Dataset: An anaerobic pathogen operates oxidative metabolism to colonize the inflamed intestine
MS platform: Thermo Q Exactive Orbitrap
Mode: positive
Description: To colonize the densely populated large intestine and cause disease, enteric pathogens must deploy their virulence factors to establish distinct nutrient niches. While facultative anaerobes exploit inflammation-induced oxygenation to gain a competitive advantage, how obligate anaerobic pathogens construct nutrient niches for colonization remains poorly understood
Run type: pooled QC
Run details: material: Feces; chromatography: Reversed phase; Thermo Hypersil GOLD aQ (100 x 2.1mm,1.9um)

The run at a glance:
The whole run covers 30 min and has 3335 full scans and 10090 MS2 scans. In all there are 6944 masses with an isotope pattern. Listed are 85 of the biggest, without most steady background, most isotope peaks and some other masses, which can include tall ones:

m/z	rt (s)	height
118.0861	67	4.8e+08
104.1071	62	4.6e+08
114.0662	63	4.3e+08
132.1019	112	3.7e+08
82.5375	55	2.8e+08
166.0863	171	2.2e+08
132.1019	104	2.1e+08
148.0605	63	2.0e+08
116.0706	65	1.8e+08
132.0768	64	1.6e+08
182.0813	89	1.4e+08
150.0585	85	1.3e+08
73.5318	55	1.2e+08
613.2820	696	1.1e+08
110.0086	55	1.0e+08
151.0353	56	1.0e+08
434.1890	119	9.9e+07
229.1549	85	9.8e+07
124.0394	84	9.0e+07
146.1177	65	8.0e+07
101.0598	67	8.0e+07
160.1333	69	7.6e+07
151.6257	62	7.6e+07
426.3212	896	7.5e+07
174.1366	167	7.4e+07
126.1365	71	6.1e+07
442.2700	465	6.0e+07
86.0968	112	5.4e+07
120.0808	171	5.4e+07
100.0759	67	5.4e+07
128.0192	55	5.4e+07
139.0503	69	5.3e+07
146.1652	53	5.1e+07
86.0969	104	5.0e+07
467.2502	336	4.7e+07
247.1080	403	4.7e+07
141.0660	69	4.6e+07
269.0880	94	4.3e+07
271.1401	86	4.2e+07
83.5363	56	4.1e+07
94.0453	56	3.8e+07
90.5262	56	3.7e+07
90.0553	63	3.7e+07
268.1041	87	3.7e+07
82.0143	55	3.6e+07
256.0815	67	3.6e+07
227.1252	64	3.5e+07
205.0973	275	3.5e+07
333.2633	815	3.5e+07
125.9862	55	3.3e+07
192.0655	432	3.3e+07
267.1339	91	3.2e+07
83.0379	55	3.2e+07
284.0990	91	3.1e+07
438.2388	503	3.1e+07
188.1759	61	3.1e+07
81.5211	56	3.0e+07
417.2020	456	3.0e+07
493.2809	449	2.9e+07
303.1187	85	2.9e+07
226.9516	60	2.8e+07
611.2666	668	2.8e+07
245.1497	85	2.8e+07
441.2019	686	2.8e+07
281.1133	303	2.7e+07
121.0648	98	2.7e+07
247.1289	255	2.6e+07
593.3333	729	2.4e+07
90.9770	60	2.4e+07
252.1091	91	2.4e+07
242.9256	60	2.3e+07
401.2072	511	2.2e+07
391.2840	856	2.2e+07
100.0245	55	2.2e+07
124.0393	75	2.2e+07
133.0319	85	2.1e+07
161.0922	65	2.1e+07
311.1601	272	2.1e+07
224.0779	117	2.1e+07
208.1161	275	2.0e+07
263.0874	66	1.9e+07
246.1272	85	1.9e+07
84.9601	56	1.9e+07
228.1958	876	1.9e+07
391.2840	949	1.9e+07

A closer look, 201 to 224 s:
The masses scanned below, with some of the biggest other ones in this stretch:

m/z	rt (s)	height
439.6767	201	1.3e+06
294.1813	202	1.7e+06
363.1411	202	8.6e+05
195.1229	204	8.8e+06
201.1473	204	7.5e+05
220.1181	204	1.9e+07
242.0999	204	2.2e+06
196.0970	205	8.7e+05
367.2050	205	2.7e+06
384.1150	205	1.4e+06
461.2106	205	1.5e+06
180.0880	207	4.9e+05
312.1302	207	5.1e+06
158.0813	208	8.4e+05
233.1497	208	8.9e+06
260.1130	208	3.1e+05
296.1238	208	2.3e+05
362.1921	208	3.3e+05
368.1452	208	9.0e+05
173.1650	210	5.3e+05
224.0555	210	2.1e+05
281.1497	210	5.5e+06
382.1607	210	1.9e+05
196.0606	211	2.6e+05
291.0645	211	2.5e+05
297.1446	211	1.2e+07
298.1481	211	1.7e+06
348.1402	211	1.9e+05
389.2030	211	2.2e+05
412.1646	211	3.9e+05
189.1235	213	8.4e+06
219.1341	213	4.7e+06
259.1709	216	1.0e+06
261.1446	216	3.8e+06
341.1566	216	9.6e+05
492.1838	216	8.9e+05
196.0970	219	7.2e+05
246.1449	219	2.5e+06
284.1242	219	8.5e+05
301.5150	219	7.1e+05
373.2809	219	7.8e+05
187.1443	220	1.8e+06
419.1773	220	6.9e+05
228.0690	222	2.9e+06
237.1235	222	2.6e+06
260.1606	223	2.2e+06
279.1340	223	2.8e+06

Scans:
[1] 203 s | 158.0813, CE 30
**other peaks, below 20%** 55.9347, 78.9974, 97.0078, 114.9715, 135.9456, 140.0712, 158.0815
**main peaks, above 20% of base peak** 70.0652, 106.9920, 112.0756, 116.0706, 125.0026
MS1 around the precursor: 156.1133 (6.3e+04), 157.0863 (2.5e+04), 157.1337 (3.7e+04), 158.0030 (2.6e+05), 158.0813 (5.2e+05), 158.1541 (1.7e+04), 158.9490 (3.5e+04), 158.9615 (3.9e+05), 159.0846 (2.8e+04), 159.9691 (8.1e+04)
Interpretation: Likely N-acetylproline, CC(=O)N1CCCC1C(=O)O (C7H11NO3, [M+H]+). Likely class: Carboxylic acids and derivatives.
Possible structures for C7H11NO3 [M+H]+ (probability): N-acetylproline, CC(=O)N1CCCC1C(=O)O 78%; 2-acetamidopent-4-enoic acid, C=CCC(NC(C)=O)C(=O)O 3%; something else 19%
Fragment ions: 70.0652 = C4H8N+ pyrrolinium (proline/pyrrolidine immonium); 112.0756 = C6H10NO+ (CH2O2 lost); 116.0706 = C5H10NO2+ (C2H2O lost); 140.0712 = C7H10NO2+ (H2O lost); 158.0815 = C7H12NO3+ precursor

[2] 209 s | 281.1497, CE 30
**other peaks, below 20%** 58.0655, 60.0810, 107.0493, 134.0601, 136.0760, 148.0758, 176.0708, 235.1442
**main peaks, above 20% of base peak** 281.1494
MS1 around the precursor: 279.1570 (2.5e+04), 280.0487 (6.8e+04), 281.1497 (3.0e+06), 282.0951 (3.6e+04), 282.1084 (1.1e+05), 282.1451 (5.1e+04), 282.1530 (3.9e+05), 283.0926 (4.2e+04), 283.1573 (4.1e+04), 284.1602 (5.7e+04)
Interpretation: Ion formula probably C14H21N2O4+. Likely class: Carboxylic acids and derivatives.
Possible structures for C14H20N2O4 [M+H]+ (probability): CCC(C)C(N=Cc1c(CO)cnc(C)c1O)C(=O)O 17%; Val-Tyr, CC(C)C(N)C(=O)NC(Cc1ccc(O)cc1)C(=O)O 3%; something else 80%
Fragment ions: 58.0655 = C3H8N+; 60.0810 = C3H10N+; 107.0493 = C7H7O+; 134.0601 = C8H8NO+; 136.0760 = C8H10NO+; 176.0708 = C10H10NO2+; 235.1442 = C13H19N2O2+ (CH2O2 lost); 281.1494 = C14H21N2O4+ precursor

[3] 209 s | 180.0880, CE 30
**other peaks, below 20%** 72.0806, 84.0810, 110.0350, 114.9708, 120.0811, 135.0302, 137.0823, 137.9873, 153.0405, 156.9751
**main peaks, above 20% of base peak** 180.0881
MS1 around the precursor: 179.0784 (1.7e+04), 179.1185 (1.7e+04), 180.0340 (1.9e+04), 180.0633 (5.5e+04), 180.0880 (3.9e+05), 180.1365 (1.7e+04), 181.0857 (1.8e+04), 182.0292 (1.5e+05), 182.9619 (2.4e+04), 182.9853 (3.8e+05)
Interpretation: Likely formula C7H9N5O ([M+H]+, ion C7H10N5O+).

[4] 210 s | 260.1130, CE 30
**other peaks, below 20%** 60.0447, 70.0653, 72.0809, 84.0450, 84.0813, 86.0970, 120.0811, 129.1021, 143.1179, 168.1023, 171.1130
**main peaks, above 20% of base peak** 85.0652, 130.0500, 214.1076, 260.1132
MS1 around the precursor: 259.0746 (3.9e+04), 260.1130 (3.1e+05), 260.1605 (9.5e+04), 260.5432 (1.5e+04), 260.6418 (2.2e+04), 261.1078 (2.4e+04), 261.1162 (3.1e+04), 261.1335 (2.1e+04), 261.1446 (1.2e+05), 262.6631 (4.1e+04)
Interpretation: Likely formula C11H17NO6 ([M+H]+, ion C11H18NO6+). Likely class: Carboxylic acids and derivatives.
Fragment ions: 60.0447 = C2H6NO+; 70.0653 = C4H8N+; 84.0450 = C4H6NO+; 84.0813 = C5H10N+; 85.0652 = C5H9O+; 86.0970 = C5H12N+; 130.0500 = C5H8NO3+; 168.1023 = C9H14NO2+ (C2H4O4 lost); 214.1076 = C10H16NO4+ (CH2O2 lost); 260.1132 = C11H18NO6+ precursor

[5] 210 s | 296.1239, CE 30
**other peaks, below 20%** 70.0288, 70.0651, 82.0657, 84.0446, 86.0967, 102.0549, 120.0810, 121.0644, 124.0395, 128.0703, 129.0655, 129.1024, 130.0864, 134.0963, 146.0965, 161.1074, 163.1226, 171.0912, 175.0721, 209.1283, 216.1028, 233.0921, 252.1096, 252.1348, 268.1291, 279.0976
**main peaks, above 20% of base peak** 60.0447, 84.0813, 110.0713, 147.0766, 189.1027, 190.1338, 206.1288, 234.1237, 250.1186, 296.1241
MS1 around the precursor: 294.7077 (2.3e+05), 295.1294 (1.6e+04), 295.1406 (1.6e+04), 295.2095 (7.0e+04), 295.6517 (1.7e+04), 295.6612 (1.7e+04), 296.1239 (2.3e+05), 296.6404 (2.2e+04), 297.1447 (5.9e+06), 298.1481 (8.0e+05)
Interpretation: Best formula C13H17N3O5 as [M+H]+; not identified further.
Fragment ions: 60.0447 = C2H6NO+; 70.0288 = C3H4NO+; 70.0651 = C4H8N+; 82.0657 = C5H8N+; 84.0446 = C4H6NO+; 84.0813 = C5H10N+; 86.0967 = C5H12N+; 102.0549 = C4H8NO2+; 110.0713 = C5H8N3+; 120.0810 = C8H10N+; 121.0644 = C8H9O+; 124.0395 = C6H6NO2+; 128.0703 = C6H10NO2+; 129.0655 = C5H9N2O2+; 129.1024 = C6H13N2O+; 130.0864 = C6H12NO2+; 134.0963 = C9H12N+; 146.0965 = C10H12N+; 147.0766 = C5H11N2O3+; 161.1074 = C10H13N2+; 163.1226 = C10H15N2+; 171.0912 = C11H11N2+; 175.0721 = C6H11N2O4+; 189.1027 = C11H13N2O+; 190.1338 = C11H16N3+; 206.1288 = C11H16N3O+ (C2H2O4 lost); 209.1283 = C11H17N2O2+ (C2HNO3 lost); 233.0921 = C12H13N2O3+ (CH5NO2 lost); 234.1237 = C12H16N3O2+ (CH2O3 lost); 250.1186 = C12H16N3O3+ (CH2O2 lost); 252.1348 = C12H18N3O3+ (CO2 lost); 268.1291 = C12H18N3O4+ (CO lost); 279.0976 = C13H15N2O5+ (NH3 lost); 296.1241 = C13H18N3O5+ precursor

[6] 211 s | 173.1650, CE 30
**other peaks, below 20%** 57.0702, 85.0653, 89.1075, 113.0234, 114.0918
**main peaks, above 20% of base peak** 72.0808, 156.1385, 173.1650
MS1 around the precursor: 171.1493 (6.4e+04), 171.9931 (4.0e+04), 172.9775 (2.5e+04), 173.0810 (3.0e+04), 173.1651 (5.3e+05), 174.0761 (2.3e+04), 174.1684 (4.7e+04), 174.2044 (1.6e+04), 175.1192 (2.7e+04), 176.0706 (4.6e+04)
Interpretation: Likely formula C9H20N2O ([M+H]+, ion C9H21N2O+). Likely class: Carboximidic acids and derivatives.
Fragment ions: 57.0702 = C4H9+; 72.0808 = C4H10N+; 85.0653 = C5H9O+ (C4H12N2 lost); 156.1385 = C9H18NO+ (NH3 lost); 173.1650 = C9H21N2O+ precursor

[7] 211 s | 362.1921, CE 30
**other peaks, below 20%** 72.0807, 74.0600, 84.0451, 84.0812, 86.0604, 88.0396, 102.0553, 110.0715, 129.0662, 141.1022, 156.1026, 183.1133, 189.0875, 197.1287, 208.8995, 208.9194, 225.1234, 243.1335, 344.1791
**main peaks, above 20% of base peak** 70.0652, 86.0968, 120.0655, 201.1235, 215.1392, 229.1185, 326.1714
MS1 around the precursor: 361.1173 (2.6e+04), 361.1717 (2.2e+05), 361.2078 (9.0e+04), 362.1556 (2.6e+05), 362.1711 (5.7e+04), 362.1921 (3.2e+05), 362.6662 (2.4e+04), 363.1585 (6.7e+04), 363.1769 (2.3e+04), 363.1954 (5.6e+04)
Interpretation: Likely formula C15H27N3O7 ([M+H]+, ion C15H28N3O7+). Likely class: Polypeptides. This scan alone may not settle the call. The spectrum may be mixed.
Possible structures for C15H27N3O7 [M+H]+ (probability): Leu-Glu-Thr, CC(C)CC(N)C(=O)NC(CCC(=O)O)C(=O)NC(C(=O)O)C(C)O 11%; Ile-Glu-Thr, CCC(C)C(N)C(=O)NC(CCC(=O)O)C(=O)NC(C(=O)O)C(C)O 6%; something else 83%
Fragment ions: 70.0652 = C4H8N+; 72.0807 = C4H10N+; 74.0600 = C3H8NO+; 84.0451 = C4H6NO+; 84.0812 = C5H10N+; 86.0604 = C4H8NO+; 86.0968 = C5H12N+; 102.0553 = C4H8NO2+; 120.0655 = C4H10NO3+; 141.1022 = C7H13N2O+; 156.1026 = C8H14NO2+; 183.1133 = C9H15N2O2+; 189.0875 = C7H13N2O4+; 197.1287 = C10H17N2O2+; 201.1235 = C9H17N2O3+; 215.1392 = C10H19N2O3+; 225.1234 = C11H17N2O3+; 229.1185 = C10H17N2O4+; 243.1335 = C11H19N2O4+; 326.1714 = C15H24N3O5+ (2 H2O lost)

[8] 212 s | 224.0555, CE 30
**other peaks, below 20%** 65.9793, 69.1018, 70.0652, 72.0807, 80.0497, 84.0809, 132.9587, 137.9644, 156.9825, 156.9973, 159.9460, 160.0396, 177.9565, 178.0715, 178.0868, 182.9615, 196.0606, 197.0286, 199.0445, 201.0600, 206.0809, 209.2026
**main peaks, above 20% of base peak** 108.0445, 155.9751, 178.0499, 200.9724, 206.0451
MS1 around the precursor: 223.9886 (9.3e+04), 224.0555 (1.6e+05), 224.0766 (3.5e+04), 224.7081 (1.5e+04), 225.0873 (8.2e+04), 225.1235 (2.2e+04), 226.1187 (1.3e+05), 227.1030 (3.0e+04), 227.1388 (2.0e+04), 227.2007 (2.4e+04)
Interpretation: Ion formula probably C10H10NO5+. The call may need more than this one scan.

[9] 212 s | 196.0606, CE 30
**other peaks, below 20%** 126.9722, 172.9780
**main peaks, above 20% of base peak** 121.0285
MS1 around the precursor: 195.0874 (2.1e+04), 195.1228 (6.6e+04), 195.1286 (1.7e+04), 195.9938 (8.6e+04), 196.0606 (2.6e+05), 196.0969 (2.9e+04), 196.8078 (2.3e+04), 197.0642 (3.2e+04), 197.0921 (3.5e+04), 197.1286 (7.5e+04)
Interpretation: The ion is C9H10NO4+.
Fragment ions: 121.0285 = C7H5O2+ (C2H5NO2 lost)

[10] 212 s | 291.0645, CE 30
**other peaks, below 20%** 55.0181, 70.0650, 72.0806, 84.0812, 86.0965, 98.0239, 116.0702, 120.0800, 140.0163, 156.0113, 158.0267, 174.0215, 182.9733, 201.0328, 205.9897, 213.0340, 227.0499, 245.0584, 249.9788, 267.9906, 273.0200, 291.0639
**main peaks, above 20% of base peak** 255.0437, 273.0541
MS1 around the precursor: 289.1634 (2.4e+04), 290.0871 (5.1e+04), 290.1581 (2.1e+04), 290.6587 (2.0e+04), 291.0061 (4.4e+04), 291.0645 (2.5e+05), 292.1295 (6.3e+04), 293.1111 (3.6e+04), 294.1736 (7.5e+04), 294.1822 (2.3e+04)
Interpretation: Likely formula C10H14N2O6S ([M+H]+, ion C10H15N2O6S+). Likely class: Carboxylic acids and derivatives.
Fragment ions: 55.0181 = C3H3O+; 70.0650 = C4H8N+; 72.0806 = C4H10N+; 84.0812 = C5H10N+; 116.0702 = C5H10NO2+; 140.0163 = C6H6NOS+; 156.0113 = C6H6NO2S+; 174.0215 = C6H8NO3S+; 201.0328 = C7H9N2O3S+ (C3H6O3 lost); 213.0340 = C8H9N2O3S+ (C2H6O3 lost); 245.0584 = C9H13N2O4S+ (CH2O2 lost); 255.0437 = C10H11N2O4S+ (2 H2O lost); 273.0541 = C10H13N2O5S+ (H2O lost); 291.0639 = C10H15N2O6S+ precursor

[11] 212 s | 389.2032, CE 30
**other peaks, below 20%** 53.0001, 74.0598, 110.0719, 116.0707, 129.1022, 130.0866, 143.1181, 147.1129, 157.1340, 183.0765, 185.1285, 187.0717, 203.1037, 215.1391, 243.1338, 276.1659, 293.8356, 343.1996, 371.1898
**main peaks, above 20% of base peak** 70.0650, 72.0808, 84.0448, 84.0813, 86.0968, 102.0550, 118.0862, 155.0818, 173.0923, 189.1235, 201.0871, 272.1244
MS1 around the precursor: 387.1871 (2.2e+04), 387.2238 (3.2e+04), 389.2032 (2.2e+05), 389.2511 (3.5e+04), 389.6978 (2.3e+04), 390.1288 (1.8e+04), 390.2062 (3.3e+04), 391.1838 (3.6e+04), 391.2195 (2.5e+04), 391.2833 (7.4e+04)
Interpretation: Likely formula C16H28N4O7 ([M+H]+, ion C16H29N4O7+). Likely class: Polypeptides.
Fragment ions: 70.0650 = C4H8N+; 72.0808 = C4H10N+; 74.0598 = C3H8NO+; 84.0448 = C4H6NO+; 84.0813 = C5H10N+; 86.0968 = C5H12N+; 102.0550 = C4H8NO2+; 110.0719 = C5H8N3+; 116.0707 = C5H10NO2+; 118.0862 = C5H12NO2+; 129.1022 = C6H13N2O+; 130.0866 = C6H12NO2+; 143.1181 = C7H15N2O+; 147.1129 = C6H15N2O2+; 155.0818 = C7H11N2O2+; 157.1340 = C8H17N2O+; 173.0923 = C7H13N2O3+; 183.0765 = C8H11N2O3+; 185.1285 = C9H17N2O2+; 187.0717 = C7H11N2O4+; 189.1235 = C8H17N2O3+; 201.0871 = C8H13N2O4+; 203.1037 = C8H15N2O4+; 215.1391 = C10H19N2O3+; 243.1338 = C11H19N2O4+; 272.1244 = C11H18N3O5+

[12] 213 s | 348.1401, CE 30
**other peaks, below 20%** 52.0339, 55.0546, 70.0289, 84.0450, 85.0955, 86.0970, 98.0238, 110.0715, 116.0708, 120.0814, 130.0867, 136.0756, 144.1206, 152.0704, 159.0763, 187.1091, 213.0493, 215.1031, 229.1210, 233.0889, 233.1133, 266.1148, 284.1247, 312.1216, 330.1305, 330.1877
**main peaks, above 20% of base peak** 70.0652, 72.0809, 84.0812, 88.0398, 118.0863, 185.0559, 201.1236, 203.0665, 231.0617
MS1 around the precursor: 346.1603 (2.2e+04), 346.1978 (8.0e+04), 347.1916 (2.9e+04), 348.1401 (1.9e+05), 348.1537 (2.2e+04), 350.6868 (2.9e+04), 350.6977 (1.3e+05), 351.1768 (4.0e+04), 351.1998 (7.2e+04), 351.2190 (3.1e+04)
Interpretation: Tentatively Asp-Asp-Val, CC(C)C(NC(=O)C(CC(=O)O)NC(=O)C(N)CC(=O)O)C(=O)O or a related isomer (C13H21N3O8, [M+H]+).
Fragment ions: 55.0546 = C4H7+; 70.0289 = C3H4NO+; 70.0652 = C4H8N+; 72.0809 = C4H10N+; 84.0450 = C4H6NO+; 84.0812 = C5H10N+; 86.0970 = C5H12N+; 88.0398 = C3H6NO2+; 98.0238 = C4H4NO2+; 110.0715 = C5H8N3+; 116.0708 = C5H10NO2+; 118.0863 = C5H12NO2+; 120.0814 = C8H10N+; 130.0867 = C6H12NO2+; 136.0756 = C8H10NO+; 152.0704 = C8H10NO2+; 159.0763 = C6H11N2O3+; 185.0559 = C7H9N2O4+; 201.1236 = C9H17N2O3+; 203.0665 = C7H11N2O5+; 215.1031 = C9H15N2O4+; 231.0617 = C8H11N2O6+; 233.1133 = C9H17N2O5+; 284.1247 = C12H18N3O5+ (CH2O2 + H2O lost); 330.1305 = C13H20N3O7+ (H2O lost)

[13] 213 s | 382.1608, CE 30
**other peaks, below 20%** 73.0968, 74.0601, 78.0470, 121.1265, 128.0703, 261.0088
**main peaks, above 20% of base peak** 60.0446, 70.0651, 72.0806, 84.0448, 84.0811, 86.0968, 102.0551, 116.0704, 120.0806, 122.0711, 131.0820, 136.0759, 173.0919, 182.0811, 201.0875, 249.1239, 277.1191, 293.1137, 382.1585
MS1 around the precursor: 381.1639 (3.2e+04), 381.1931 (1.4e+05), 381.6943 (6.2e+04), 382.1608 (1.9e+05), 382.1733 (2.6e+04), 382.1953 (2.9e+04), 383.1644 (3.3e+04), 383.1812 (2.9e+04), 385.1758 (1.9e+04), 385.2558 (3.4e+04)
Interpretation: Likely formula C17H23N3O7 ([M+H]+, ion C17H24N3O7+).
Possible structures for C17H23N3O7 [M+H]+ (probability): Glu-Ala-Tyr, CC(NC(=O)C(N)CCC(=O)O)C(=O)NC(Cc1ccc(O)cc1)C(=O)O 49%; Ala-Glu-Tyr, CC(N)C(=O)NC(CCC(=O)O)C(=O)NC(Cc1ccc(O)cc1)C(=O)O 9%; something else 42%
Fragment ions: 60.0446 = C2H6NO+; 70.0651 = C4H8N+; 72.0806 = C4H10N+; 74.0601 = C3H8NO+; 78.0470 = C6H6+•; 84.0448 = C4H6NO+; 84.0811 = C5H10N+; 86.0968 = C5H12N+; 102.0551 = C4H8NO2+; 116.0704 = C5H10NO2+; 120.0806 = C8H10N+; 122.0711 = C6H8N3+; 128.0703 = C6H10NO2+; 131.0820 = C5H11N2O2+; 136.0759 = C8H10NO+; 173.0919 = C7H13N2O3+; 182.0811 = C9H12NO3+; 201.0875 = C8H13N2O4+; 249.1239 = C13H17N2O3+; 277.1191 = C14H17N2O4+; 293.1137 = C14H17N2O5+ (C3H7NO2 lost); 382.1585 = C17H24N3O7+ precursor

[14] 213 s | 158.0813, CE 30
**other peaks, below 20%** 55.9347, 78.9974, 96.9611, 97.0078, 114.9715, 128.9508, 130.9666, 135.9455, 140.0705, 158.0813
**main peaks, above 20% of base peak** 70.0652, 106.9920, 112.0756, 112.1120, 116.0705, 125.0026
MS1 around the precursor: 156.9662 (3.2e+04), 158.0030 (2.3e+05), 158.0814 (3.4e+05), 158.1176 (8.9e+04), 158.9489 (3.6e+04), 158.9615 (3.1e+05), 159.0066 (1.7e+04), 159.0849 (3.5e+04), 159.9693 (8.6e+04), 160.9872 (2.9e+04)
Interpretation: Likely N-acetylproline, CC(=O)N1CCCC1C(=O)O (C7H11NO3, [M+H]+). Likely class: Carboxylic acids and derivatives.
Possible structures for C7H11NO3 [M+H]+ (probability): N-acetylproline, CC(=O)N1CCCC1C(=O)O 77%; 2-acetamidopent-4-enoic acid, C=CCC(NC(C)=O)C(=O)O 3%; something else 20%
Fragment ions: 70.0652 = C4H8N+ pyrrolinium (proline/pyrrolidine immonium); 112.0756 = C6H10NO+ (CH2O2 lost); 116.0705 = C5H10NO2+ (C2H2O lost); 140.0705 = C7H10NO2+ (H2O lost); 158.0813 = C7H12NO3+ precursor

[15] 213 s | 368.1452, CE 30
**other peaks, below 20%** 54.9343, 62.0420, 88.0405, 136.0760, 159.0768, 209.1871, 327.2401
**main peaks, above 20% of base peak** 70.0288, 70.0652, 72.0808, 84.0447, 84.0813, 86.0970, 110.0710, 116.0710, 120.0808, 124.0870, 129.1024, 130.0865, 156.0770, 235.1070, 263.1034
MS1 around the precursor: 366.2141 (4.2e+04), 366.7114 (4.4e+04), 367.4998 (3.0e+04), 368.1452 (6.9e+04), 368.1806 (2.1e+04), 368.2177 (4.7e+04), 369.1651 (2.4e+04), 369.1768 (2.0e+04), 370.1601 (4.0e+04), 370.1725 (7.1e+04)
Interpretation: Tentatively Phe-Asp-Ser, NC(Cc1ccccc1)C(=O)NC(CC(=O)O)C(=O)NC(CO)C(=O)O or a related isomer (C16H21N3O7, [M+H]+). Likely class: Polypeptides. This scan alone may not settle the call. The spectrum may be mixed.
Fragment ions: 70.0288 = C3H4NO+; 70.0652 = C4H8N+; 72.0808 = C4H10N+; 84.0447 = C4H6NO+; 84.0813 = C5H10N+; 86.0970 = C5H12N+; 110.0710 = C5H8N3+; 116.0710 = C5H10NO2+; 120.0808 = C8H10N+; 124.0870 = C6H10N3+; 129.1024 = C6H13N2O+; 130.0865 = C6H12NO2+; 136.0760 = C8H10NO+; 156.0770 = C6H10N3O2+; 159.0768 = C6H11N2O3+; 235.1070 = C12H15N2O3+; 263.1034 = C13H15N2O4+

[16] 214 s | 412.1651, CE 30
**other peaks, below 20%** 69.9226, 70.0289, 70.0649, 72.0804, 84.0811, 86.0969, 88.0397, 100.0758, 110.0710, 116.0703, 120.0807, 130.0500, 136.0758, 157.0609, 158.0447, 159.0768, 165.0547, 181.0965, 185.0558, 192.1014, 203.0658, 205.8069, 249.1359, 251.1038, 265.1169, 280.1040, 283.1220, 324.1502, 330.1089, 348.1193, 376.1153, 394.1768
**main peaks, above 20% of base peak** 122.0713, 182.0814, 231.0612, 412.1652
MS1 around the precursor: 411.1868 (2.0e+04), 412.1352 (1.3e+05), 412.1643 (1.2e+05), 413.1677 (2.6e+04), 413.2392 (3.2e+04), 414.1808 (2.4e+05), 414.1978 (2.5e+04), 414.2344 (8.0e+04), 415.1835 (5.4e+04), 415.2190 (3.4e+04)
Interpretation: Small ions: 157.0609 C6H9N2O3+, 136.0758 C8H10NO+, 130.0500 C5H8NO3+, 122.0713 C6H8N3+, 120.0807 C8H10N+, 116.0703 C5H10NO2+, 110.0710 C5H8N3+, 88.0397 C3H6NO2+, 86.0969 C5H12N+, 84.0811 C5H10N+, 72.0804 C4H10N+, 70.0649 C4H8N+, 70.0289 C3H4NO+. Often a marker: 136.0758 (tyrosine immonium); isomers are possible. No formula scored well. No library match. The spectrum may be mixed.

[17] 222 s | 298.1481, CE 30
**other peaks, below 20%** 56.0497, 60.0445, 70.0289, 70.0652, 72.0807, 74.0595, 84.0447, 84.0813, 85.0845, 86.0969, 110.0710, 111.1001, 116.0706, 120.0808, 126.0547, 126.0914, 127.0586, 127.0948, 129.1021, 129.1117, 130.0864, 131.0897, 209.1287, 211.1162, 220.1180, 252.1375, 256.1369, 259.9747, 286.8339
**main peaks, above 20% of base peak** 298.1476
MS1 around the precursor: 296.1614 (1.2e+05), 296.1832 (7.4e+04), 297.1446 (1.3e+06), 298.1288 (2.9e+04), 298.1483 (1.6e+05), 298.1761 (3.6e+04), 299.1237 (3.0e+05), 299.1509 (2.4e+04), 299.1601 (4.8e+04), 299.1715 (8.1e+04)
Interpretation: Likely formula C14H20N2O5 ([M+H]+, ion C14H21N2O5+). Likely class: Carboxylic acids and derivatives. The selected precursor is its M+1 isotope peak.

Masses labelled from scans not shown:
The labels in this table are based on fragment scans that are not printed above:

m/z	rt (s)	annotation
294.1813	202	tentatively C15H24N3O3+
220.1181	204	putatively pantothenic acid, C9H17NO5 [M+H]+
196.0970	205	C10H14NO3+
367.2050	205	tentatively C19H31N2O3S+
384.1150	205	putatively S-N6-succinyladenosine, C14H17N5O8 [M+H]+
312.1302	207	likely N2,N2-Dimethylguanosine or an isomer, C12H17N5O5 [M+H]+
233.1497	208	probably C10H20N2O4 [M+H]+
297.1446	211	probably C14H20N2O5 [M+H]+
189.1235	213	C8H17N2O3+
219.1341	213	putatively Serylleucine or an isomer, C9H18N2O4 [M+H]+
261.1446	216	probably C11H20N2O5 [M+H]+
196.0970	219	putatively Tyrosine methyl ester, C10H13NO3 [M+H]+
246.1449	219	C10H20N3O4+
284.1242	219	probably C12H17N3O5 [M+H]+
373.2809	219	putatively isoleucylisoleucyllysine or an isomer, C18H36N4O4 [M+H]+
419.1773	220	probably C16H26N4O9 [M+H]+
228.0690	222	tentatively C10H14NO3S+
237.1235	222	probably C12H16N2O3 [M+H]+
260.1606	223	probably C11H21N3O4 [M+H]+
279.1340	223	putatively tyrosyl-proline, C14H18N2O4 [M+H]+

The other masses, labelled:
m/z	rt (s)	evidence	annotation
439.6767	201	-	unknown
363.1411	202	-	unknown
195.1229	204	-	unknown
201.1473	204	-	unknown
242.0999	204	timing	probably [M+Na]+ of the molecule that gives 220.1181 (putatively pantothenic acid)
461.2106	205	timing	probably [2M+Na]+ of the molecule that gives 220.1181 (putatively pantothenic acid)
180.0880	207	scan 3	probably C7H9N5O [M+H]+
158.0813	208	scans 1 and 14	likely N-acetylproline, C7H11NO3 [M+H]+
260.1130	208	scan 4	probably C11H17NO6 [M+H]+
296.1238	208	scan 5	probably C13H17N3O5 [M+H]+
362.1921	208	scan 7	probably C15H27N3O7 [M+H]+ (the spectrum may be mixed)
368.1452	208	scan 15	tentatively Phe-Asp-Ser or an isomer, C16H21N3O7 [M+H]+ (the spectrum may be mixed)
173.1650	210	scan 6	probably C9H20N2O [M+H]+
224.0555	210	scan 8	tentatively C10H10NO5+
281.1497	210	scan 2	tentatively C14H21N2O4+
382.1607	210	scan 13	probably C17H23N3O7 [M+H]+
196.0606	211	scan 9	C9H10NO4+
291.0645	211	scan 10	probably C10H14N2O6S [M+H]+
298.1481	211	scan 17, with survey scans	probably an isotope peak of 297.1446
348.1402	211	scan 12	tentatively Asp-Asp-Val or an isomer, C13H21N3O8 [M+H]+
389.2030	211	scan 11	probably C16H28N4O7 [M+H]+
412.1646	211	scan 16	unknown
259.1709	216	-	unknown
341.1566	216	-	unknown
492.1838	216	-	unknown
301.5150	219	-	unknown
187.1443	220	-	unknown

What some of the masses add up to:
- At 204 s, 3 masses probably come from one molecule, putatively pantothenic acid (C9H17NO5): 220.1181 [M+H]+, 242.0999 [M+Na]+ and 461.2106 [2M+Na]+.